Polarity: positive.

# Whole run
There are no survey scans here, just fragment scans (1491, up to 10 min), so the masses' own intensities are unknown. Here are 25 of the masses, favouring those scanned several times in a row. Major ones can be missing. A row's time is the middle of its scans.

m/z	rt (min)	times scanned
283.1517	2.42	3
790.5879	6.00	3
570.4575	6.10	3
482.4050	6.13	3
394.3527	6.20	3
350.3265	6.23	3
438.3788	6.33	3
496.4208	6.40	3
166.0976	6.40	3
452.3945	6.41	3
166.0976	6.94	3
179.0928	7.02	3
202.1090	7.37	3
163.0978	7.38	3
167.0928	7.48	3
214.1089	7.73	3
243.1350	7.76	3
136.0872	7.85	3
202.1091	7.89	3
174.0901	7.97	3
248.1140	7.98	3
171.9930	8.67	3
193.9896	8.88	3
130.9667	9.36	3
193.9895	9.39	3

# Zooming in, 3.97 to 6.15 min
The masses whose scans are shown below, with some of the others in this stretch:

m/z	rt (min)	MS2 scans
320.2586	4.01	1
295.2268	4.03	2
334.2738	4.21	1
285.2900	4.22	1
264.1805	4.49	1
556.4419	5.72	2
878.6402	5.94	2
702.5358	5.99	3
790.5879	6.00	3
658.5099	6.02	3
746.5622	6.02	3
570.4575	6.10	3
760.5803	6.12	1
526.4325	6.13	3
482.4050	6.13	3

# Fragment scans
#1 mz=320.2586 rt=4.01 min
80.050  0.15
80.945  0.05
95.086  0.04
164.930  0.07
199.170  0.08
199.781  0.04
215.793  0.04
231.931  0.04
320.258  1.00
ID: Composition C20H34NO2+; not identified further. Estimated probability 0.94.
Peaks: 80.050 C5H6N+; 95.086 C7H11+; 199.170 C12H23O2+ (C8H11N lost); 320.258 C20H34NO2+ (precursor)

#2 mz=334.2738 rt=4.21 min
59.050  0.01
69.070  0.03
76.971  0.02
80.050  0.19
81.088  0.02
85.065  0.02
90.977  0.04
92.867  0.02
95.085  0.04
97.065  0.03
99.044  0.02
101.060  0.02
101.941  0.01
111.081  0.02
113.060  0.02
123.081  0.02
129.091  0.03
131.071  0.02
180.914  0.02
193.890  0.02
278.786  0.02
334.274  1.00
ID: Composition C21H36NO2+; not identified further. Estimated probability 0.92.
Peaks: 59.050 C3H7O+; 69.070 C5H9+; 80.050 C5H6N+; 85.065 C5H9O+; 95.085 C7H11+; 97.065 C6H9O+; 99.044 C5H7O2+; 101.060 C5H9O2+; 111.081 C7H11O+; 113.060 C6H9O2+; 123.081 C8H11O+; 129.091 C7H13O2+; 334.274 C21H36NO2+ (precursor)

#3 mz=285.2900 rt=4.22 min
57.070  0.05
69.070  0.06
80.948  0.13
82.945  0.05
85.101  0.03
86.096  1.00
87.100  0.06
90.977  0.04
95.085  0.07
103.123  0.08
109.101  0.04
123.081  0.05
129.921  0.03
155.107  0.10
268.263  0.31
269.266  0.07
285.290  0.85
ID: Likely formula C17H36N2O ([M+H]+, ion C17H37N2O+). Estimated probability 0.96.
Ranked candidates for C17H36N2O [M+H]+: N-(5-aminopentyl)dodecanamide, CCCCCCCCCCCC(=O)NCCCCCN (in silico): 9%; 7-amino-N-decylheptanamide, CCCCCCCCCCNC(=O)CCCCCCN: 5%; N-(6-aminohexyl)undecanamide, CCCCCCCCCCC(=O)NCCCCCCN: 3%; not listed: 83%
Peaks: 57.070 C4H9+; 69.070 C5H9+; 86.096 C5H12N+ (C12H25NO lost); 95.085 C7H11+; 103.123 C5H15N2+ (C12H22O lost); 109.101 C8H13+; 123.081 C8H11O+; 268.263 C17H34NO+ (NH3 lost); 285.290 C17H37N2O+ (precursor)

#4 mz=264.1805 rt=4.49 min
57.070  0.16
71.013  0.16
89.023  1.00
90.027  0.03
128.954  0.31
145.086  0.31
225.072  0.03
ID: Composition C12H26NO5+; not identified further. This ion alone may not settle the call. Estimated probability 0.94.
Peaks: 57.070 C4H9+; 71.013 C3H3O2+; 89.023 C3H5O3+ (C9H21NO2 lost); 145.086 C7H13O3+ (C5H13NO2 lost)

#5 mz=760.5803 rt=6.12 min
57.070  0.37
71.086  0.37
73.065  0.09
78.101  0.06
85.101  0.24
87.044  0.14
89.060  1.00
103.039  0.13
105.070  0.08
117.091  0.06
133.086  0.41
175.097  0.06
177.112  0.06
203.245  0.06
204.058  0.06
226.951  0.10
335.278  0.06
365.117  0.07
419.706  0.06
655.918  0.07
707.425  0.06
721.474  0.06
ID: Likely formula C38H78O13 ([M+NH4]+, ion C38H82NO13+). Estimated probability 0.95. Class: Organooxygen compounds.
Ranked candidates for C38H78O13 [M+NH4]+: CCCCCCCCCCCCCCOCCOCCOCCOCCOCCOCCOCCOCCOCCOCCOCCOCCO: 52%; not listed: 48%
Peaks: 57.070 C4H9+; 71.086 C5H11+; 73.065 C4H9O+; 85.101 C6H13+; 87.044 C4H7O2+; 89.060 C4H9O2+; 103.039 C4H7O3+; 105.070 C8H9+; 117.091 C6H13O2+; 133.086 C6H13O3+; 175.097 C8H15O4+; 177.112 C8H17O4+; 335.278 C18H39O5+

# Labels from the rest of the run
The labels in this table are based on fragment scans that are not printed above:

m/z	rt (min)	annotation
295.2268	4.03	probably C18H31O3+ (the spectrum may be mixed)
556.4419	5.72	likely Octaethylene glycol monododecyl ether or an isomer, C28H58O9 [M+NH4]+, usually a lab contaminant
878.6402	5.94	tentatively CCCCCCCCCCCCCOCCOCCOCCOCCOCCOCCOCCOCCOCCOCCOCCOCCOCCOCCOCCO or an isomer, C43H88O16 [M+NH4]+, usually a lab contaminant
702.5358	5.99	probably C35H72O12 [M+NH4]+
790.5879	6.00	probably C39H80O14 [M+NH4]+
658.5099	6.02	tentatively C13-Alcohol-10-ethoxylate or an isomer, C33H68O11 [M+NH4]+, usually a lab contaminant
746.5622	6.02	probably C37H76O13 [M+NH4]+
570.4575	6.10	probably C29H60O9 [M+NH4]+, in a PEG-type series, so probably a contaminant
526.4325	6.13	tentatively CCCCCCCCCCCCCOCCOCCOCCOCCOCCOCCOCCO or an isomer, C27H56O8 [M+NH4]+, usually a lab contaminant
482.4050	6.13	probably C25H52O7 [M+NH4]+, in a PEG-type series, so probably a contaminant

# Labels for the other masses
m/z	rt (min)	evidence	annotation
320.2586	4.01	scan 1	C20H34NO2+
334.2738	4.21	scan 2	C21H36NO2+
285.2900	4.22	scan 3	probably C17H36N2O [M+H]+
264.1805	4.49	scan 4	probably C12H26NO5+
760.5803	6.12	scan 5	probably C38H78O13 [M+NH4]+